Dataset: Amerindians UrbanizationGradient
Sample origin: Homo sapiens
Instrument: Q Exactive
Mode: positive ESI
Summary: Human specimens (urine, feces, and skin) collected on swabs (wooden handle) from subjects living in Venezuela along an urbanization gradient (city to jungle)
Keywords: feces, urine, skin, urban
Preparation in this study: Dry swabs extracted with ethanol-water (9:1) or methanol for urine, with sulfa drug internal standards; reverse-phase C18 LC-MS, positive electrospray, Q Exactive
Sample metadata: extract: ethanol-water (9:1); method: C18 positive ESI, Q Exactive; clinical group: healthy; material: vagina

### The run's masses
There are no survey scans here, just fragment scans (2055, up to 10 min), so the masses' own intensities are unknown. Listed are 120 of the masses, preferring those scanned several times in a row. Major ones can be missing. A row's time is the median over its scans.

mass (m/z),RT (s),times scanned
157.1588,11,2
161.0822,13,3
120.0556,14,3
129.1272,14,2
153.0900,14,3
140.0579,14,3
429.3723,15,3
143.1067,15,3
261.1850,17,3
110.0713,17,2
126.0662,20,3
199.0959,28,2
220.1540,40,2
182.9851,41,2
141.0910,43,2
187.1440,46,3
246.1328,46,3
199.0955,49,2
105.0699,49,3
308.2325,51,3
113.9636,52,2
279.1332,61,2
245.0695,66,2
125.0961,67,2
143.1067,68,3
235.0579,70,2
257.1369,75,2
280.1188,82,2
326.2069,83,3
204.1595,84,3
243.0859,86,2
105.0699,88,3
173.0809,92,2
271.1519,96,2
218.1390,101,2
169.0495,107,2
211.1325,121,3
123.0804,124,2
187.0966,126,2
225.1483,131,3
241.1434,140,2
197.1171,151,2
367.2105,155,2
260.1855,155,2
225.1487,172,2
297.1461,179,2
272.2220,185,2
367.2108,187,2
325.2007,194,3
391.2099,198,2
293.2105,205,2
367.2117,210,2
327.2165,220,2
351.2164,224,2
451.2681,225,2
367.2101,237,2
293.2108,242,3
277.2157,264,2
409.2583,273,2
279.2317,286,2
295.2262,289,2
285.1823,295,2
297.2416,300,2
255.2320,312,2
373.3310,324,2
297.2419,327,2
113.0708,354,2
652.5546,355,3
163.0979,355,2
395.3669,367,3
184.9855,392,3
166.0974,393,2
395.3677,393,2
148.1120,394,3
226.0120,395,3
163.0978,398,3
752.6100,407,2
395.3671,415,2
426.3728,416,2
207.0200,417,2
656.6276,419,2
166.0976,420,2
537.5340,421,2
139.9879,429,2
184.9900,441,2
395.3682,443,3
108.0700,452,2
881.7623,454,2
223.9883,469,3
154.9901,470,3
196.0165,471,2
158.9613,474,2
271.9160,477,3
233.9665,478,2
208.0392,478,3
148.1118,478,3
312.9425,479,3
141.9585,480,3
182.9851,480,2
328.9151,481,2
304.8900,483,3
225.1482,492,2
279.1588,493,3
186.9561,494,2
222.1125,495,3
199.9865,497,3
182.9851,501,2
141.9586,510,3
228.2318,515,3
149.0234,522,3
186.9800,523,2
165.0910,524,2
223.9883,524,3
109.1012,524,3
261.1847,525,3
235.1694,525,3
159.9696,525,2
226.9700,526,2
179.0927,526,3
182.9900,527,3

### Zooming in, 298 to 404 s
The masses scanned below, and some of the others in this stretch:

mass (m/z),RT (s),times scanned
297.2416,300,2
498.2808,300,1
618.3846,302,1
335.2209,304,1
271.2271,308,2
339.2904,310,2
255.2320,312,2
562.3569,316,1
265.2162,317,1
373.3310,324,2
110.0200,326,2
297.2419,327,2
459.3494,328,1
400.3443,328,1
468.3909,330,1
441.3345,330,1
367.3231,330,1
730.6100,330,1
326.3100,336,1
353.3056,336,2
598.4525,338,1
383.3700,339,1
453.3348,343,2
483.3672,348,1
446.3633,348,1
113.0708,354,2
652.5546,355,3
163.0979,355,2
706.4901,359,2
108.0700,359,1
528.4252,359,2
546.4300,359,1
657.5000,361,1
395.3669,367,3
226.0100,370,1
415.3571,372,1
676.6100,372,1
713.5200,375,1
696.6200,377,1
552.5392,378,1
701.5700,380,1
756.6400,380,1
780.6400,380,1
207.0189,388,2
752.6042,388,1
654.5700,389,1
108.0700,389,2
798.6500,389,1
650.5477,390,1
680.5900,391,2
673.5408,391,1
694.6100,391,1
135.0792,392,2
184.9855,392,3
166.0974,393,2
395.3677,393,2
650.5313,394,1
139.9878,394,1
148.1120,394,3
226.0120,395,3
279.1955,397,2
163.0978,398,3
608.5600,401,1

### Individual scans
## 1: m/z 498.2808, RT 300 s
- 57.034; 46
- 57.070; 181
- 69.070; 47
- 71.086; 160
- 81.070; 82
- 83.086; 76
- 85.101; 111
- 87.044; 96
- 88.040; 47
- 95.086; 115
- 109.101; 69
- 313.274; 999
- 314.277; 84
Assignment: Composition C22H45NO9P+; not identified further. Estimated probability 1.00. Class: Glycerophospholipids.
Assigned peaks:
- 57.034 C3H5O+
- 57.070 C4H9+
- 69.070 C5H9+
- 71.086 C5H11+
- 81.070 C6H9+
- 83.086 C6H11+
- 85.101 C6H13+
- 87.044 C4H7O2+
- 88.040 C3H6NO2+
- 95.086 C7H11+
- 109.101 C8H13+
- 313.274 C19H37O3+

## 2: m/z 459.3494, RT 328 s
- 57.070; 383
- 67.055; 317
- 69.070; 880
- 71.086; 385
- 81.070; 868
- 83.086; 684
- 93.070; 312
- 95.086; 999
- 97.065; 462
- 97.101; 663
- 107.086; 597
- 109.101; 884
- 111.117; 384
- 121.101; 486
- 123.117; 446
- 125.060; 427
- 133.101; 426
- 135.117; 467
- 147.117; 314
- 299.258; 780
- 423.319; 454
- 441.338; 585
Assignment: Level 4: C29H46O4 | [M+H]+.
Assigned peaks:
- 57.070 C4H9+
- 67.055 C5H7+
- 69.070 C5H9+
- 71.086 C5H11+
- 81.070 C6H9+
- 83.086 C6H11+
- 93.070 C7H9+
- 95.086 C7H11+
- 97.065 C6H9O+
- 97.101 C7H13+
- 107.086 C8H11+
- 109.101 C8H13+
- 111.117 C8H15+
- 123.117 C9H15+
- 125.060 C7H9O2+
- 135.117 C10H15+
- 147.117 C11H15+
- 299.258 C18H35O3+
- 441.338 C29H45O3+

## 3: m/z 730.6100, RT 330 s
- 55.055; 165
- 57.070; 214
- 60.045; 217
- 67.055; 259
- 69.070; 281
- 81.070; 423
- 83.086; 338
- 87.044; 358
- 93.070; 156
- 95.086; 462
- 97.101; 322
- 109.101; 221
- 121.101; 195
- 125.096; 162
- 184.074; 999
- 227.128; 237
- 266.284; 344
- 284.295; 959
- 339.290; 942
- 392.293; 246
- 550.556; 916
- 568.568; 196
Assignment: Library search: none. Candidate ion formulas, none certain: C42H85NO6P+, score 0.80. If C42H85NO6P+: fragments: 568.568 C36H74NO3+, 550.556 C36H72NO2+, 392.293 C20H43NO4P+, 339.290 C21H39O3+, 284.295 C18H38NO+, 266.284 C18H36N+, 184.074 C5H15NO4P+, 109.101 C8H13+, 97.101 C7H13+, 95.086 C7H11+, 93.070 C7H9+, 87.044 C4H7O2+, 83.086 C6H11+, 81.070 C6H9+, 69.070 C5H9+, 67.055 C5H7+, 60.045 C2H6NO+, 57.070 C4H9+, 55.055 C4H7+.

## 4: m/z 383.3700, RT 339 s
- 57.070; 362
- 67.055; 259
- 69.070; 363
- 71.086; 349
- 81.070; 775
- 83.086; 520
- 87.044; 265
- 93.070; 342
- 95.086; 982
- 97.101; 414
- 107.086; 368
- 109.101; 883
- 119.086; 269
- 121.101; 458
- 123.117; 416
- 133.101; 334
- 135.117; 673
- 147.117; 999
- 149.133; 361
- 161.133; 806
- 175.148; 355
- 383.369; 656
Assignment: Composition C28H47+; not identified further. Estimated probability 1.00. Class: Steroids and steroid derivatives.
Assigned peaks:
- 57.070 C4H9+
- 67.055 C5H7+
- 69.070 C5H9+
- 71.086 C5H11+
- 81.070 C6H9+
- 83.086 C6H11+
- 93.070 C7H9+
- 95.086 C7H11+
- 97.101 C7H13+
- 107.086 C8H11+
- 109.101 C8H13+
- 119.086 C9H11+
- 123.117 C9H15+
- 135.117 C10H15+
- 147.117 C11H15+
- 149.133 C11H17+
- 161.133 C12H17+
- 175.148 C13H19+
- 383.369 C28H47+ (precursor)
Candidates, with the chance of each:
- Campesterol, CC(C)C(C)CCC(C)C1CCC2C3CC=C4CC(O)CCC4(C)C3CCC12C as [M+H-H2O]+: 26%
- 6alpha-hydroxycampestanol, CC(C)C(C)CCC(C)C1CCC2C3CC(O)C4CC(O)CCC4(C)C3CCC12C as [M+H-2H2O]+: 4%
- something else: 70%

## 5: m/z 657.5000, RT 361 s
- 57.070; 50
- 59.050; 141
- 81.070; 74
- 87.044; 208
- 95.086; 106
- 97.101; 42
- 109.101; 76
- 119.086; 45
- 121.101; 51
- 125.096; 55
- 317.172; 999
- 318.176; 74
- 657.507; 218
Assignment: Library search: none. No formula scored well. Small ions: 109.101 C8H13+, 95.086 C7H11+, 87.044 C4H7O2+, 81.070 C6H9+, 59.050 C3H7O+, 57.070 C4H9+.

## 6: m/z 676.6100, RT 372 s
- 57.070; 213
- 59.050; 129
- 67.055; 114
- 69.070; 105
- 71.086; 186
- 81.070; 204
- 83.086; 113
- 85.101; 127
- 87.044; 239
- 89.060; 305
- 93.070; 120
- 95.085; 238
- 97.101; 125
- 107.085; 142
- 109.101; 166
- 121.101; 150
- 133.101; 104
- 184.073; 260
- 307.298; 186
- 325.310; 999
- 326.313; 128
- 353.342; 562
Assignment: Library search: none. Candidate ion formulas, none certain: C39H82NO7+, score 0.46. Small ions: 109.101 C8H13+, 107.085 C8H11+, 97.101 C7H13+, 95.085 C7H11+, 93.070 C7H9+, 89.060 C4H9O2+, 87.044 C4H7O2+, 85.101 C6H13+, 83.086 C6H11+, 81.070 C6H9+, 71.086 C5H11+, 69.070 C5H9+, 67.055 C5H7+, 59.050 C3H7O+, 57.070 C4H9+. Commonly read as 89.060 (polyethylene glycol unit), though other structures fit.

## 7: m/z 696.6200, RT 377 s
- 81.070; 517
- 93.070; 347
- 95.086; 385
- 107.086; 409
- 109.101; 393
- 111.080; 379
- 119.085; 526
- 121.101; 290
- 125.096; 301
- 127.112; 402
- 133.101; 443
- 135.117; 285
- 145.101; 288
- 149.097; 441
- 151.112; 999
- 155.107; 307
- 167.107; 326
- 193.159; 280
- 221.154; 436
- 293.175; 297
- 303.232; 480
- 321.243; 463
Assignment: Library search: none. No formula scored well. Small ions: 155.107 C9H15O2+, 149.097 C10H13O+, 145.101 C11H13+, 135.117 C10H15+, 127.112 C8H15O+, 119.085 C9H11+, 109.101 C8H13+, 107.086 C8H11+, 95.086 C7H11+, 93.070 C7H9+, 81.070 C6H9+.

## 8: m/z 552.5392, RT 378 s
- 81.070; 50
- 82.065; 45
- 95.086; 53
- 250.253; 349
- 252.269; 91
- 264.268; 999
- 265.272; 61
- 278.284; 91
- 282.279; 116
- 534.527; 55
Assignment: C35H70NO3+; most likely C35H69NO3 as [M+H]+. No structure assigned. Estimated probability 0.91. Class: Sphingolipids.
Assigned peaks:
- 81.070 C6H9+
- 82.065 C5H8N+
- 95.086 C7H11+
- 250.253 C17H32N+
- 252.269 C17H34N+
- 264.268 C18H34N+
- 278.284 C19H36N+
- 282.279 C18H36NO+
- 534.527 C35H68NO2+

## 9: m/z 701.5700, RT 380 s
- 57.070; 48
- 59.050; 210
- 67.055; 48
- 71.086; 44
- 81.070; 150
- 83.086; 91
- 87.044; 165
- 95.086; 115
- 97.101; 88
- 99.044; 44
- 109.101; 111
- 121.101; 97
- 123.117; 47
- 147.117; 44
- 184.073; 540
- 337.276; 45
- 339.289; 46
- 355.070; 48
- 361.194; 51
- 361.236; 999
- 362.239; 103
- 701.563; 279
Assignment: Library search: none. No formula scored well. Small ions: 109.101 C8H13+, 97.101 C7H13+, 95.086 C7H11+, 87.044 C4H7O2+, 83.086 C6H11+, 81.070 C6H9+, 59.050 C3H7O+.

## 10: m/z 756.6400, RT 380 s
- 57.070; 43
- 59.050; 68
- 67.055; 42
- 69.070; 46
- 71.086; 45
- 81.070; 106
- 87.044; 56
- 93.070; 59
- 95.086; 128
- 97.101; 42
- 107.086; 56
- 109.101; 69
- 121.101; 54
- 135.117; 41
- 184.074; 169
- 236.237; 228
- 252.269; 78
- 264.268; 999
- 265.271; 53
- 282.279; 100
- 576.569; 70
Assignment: C44H86NO8+; most likely C44H85NO8 as [M+H]+. No structure assigned. Estimated probability 0.93. Class: Sphingolipids.
Assigned peaks:
- 57.070 C4H9+
- 59.050 C3H7O+
- 67.055 C5H7+
- 69.070 C5H9+
- 71.086 C5H11+
- 81.070 C6H9+
- 87.044 C4H7O2+
- 93.070 C7H9+
- 95.086 C7H11+
- 97.101 C7H13+
- 107.086 C8H11+
- 109.101 C8H13+
- 135.117 C10H15+
- 236.237 C16H30N+
- 252.269 C17H34N+
- 264.268 C18H34N+
- 282.279 C18H36NO+
- 576.569 C38H74NO2+

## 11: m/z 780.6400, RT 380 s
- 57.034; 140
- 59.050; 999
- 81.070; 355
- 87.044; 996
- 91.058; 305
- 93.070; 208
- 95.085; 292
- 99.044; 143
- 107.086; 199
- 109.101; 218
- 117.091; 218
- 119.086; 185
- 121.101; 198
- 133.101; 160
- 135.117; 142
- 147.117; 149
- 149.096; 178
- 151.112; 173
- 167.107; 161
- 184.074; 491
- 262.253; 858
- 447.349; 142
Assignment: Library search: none. No formula scored well. Small ions: 147.117 C11H15+, 135.117 C10H15+, 119.086 C9H11+, 117.091 C6H13O2+, 109.101 C8H13+, 107.086 C8H11+, 95.085 C7H11+, 93.070 C7H9+, 87.044 C4H7O2+, 81.070 C6H9+, 59.050 C3H7O+, 57.034 C3H5O+.

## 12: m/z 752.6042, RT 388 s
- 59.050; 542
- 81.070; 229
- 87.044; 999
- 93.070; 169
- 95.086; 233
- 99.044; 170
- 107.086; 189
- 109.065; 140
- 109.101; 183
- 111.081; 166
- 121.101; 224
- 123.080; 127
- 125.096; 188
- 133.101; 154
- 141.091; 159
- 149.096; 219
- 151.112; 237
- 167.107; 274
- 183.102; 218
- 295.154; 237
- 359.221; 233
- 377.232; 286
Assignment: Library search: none. Candidate ion formulas, none certain: C44H82NO8+, score 0.81. Top candidate: [M+H]+ of C44H81NO8. If C44H82NO8+: assigned product ions: 377.232 C22H33O5+, 359.221 C22H31O4+, 295.154 C16H23O5+, 183.102 C10H15O3+, 167.107 C10H15O2+, 151.112 C10H15O+, 149.096 C10H13O+, 141.091 C8H13O2+, 111.081 C7H11O+, 109.101 C8H13+, 109.065 C7H9O+, 107.086 C8H11+, 99.044 C5H7O2+, 95.086 C7H11+, 93.070 C7H9+, 87.044 C4H7O2+, 81.070 C6H9+, 59.050 C3H7O+.

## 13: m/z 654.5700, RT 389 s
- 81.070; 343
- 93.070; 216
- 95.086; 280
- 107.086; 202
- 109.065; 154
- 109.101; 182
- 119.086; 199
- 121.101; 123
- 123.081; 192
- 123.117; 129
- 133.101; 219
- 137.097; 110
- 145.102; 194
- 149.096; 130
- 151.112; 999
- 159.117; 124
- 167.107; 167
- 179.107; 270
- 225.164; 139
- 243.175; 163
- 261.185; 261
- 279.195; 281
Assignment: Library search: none. Candidate ion formulas, none certain: C39H76NO6+, score 0.32. Small ions: 159.117 C12H15+, 151.112 C10H15O+, 149.096 C10H13O+, 145.102 C11H13+, 137.097 C9H13O+, 123.117 C9H15+, 119.086 C9H11+, 109.101 C8H13+, 109.065 C7H9O+, 107.086 C8H11+, 95.086 C7H11+, 93.070 C7H9+, 81.070 C6H9+.

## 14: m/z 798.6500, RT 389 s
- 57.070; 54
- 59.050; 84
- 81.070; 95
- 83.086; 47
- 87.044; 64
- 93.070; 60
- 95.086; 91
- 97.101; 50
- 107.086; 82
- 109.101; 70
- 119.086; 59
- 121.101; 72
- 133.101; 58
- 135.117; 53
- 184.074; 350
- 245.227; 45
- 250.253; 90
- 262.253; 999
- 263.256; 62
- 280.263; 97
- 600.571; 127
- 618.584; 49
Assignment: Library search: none. No formula scored well. Small ions: 135.117 C10H15+, 119.086 C9H11+, 109.101 C8H13+, 107.086 C8H11+, 97.101 C7H13+, 95.086 C7H11+, 93.070 C7H9+, 87.044 C4H7O2+, 81.070 C6H9+, 59.050 C3H7O+, 57.070 C4H9+.

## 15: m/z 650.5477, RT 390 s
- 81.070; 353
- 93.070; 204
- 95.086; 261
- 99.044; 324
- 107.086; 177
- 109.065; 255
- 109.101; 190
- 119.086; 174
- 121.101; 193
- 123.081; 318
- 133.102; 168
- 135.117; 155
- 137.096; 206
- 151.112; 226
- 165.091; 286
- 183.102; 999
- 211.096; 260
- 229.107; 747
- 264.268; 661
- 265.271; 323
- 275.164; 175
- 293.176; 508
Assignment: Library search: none. Candidate ion formulas, none certain: C36H77NO6P+, score 0.14. Small ions: 135.117 C10H15+, 119.086 C9H11+, 109.101 C8H13+, 107.086 C8H11+, 95.086 C7H11+, 93.070 C7H9+, 81.070 C6H9+.

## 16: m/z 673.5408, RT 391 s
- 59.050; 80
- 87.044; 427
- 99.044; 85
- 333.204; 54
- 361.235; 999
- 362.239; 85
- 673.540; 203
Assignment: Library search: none. No formula scored well. Small ions: 87.044 C4H7O2+, 59.050 C3H7O+.

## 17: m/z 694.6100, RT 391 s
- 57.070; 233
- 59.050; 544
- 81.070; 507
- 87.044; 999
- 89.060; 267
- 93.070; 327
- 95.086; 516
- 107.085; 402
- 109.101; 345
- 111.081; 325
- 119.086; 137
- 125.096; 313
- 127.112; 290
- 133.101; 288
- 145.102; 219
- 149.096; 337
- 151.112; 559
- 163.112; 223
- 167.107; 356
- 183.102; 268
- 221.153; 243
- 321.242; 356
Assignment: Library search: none. No formula scored well. Small ions: 151.112 C10H15O+, 149.096 C10H13O+, 145.102 C11H13+, 119.086 C9H11+, 111.081 C7H11O+, 109.101 C8H13+, 107.085 C8H11+, 95.086 C7H11+, 93.070 C7H9+, 89.060 C4H9O2+, 87.044 C4H7O2+, 81.070 C6H9+, 59.050 C3H7O+, 57.070 C4H9+. Commonly read as 89.060 (polyethylene glycol unit), though other structures fit.

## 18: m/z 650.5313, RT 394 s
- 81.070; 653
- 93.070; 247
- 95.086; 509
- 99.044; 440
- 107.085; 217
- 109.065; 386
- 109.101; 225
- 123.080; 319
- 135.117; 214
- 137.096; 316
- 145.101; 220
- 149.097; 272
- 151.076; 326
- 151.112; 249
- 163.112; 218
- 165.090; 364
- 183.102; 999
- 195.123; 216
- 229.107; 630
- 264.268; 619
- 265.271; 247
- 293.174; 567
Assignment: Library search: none. Candidate ion formulas, none certain: C34H72N3O8+, score 0.21. Small ions: 163.112 C11H15O+, 149.097 C10H13O+, 145.101 C11H13+, 135.117 C10H15+, 109.101 C8H13+, 107.085 C8H11+, 95.086 C7H11+, 93.070 C7H9+, 81.070 C6H9+.

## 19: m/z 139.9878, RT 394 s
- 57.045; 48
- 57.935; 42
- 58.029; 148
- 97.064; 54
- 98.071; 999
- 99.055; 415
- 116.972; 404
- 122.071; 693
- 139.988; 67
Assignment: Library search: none. No formula scored well.

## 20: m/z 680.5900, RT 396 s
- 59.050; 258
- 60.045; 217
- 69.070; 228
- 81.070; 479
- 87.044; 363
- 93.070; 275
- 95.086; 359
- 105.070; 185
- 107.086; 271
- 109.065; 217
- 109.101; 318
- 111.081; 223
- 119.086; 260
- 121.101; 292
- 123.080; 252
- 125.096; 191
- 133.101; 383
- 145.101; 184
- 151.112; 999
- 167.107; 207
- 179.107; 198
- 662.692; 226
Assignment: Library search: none. No formula scored well. Small ions: 145.101 C11H13+, 119.086 C9H11+, 111.081 C7H11O+, 109.101 C8H13+, 107.086 C8H11+, 105.070 C8H9+, 95.086 C7H11+, 93.070 C7H9+, 87.044 C4H7O2+, 81.070 C6H9+, 69.070 C5H9+, 60.045 C2H6NO+, 59.050 C3H7O+.

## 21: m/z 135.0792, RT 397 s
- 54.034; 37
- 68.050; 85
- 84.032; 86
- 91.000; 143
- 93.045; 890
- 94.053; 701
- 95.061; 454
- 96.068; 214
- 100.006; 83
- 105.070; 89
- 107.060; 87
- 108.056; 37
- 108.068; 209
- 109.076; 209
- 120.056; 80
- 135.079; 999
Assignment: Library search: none. No formula scored well. Mass differences fit HCN to 108.068. Small ions: 107.060 C6H7N2+, 105.070 C8H9+, 95.061 C5H7N2+, 93.045 C5H5N2+, 68.050 C4H6N+.

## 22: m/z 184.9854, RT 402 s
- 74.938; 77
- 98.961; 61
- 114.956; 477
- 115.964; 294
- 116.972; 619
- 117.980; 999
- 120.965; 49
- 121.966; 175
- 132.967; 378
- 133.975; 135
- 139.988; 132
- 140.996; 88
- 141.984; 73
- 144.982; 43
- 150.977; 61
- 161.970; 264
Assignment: Likely inorganic or metal-containing ion. Estimated probability 0.80.

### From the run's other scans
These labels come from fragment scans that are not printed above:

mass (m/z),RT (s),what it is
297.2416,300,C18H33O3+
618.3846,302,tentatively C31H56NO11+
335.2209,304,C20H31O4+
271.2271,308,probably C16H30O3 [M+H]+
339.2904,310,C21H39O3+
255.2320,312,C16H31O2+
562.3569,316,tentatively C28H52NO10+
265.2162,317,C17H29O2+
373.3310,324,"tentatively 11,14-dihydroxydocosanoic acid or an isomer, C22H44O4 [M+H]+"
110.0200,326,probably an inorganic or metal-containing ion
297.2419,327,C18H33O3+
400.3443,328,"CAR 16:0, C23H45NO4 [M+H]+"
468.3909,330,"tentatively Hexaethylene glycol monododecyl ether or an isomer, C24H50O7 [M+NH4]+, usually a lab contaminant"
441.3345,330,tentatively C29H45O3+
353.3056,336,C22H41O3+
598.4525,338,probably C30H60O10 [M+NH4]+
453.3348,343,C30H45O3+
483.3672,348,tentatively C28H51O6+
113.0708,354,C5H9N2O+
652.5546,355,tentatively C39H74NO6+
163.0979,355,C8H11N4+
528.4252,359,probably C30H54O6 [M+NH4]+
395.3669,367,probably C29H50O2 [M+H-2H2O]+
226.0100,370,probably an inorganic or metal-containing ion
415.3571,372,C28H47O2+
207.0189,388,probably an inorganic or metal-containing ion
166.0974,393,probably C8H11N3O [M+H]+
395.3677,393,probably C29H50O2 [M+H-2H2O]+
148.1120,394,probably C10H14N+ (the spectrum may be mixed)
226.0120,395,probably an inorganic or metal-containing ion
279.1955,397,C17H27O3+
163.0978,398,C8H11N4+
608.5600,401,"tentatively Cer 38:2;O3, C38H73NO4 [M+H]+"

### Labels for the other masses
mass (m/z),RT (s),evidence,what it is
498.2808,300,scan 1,C22H45NO9P+
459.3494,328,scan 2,probably C29H46O4 [M+H]+
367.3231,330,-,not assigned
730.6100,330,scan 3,not assigned
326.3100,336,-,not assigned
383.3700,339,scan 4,C28H47+
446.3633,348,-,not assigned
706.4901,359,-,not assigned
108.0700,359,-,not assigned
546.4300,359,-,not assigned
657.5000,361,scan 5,not assigned
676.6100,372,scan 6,not assigned
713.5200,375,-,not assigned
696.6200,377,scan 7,not assigned
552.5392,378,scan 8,probably C35H69NO3 [M+H]+
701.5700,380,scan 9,not assigned
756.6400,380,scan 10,probably C44H85NO8 [M+H]+
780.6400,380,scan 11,not assigned
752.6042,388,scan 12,not assigned
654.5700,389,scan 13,not assigned
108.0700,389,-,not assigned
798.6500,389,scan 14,not assigned
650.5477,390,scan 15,not assigned
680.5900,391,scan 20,not assigned
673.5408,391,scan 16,not assigned
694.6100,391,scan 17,not assigned
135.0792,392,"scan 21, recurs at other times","not assigned (perhaps background, or a peak's tail)"
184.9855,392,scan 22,probably an inorganic or metal-containing ion
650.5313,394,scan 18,not assigned
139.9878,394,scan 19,not assigned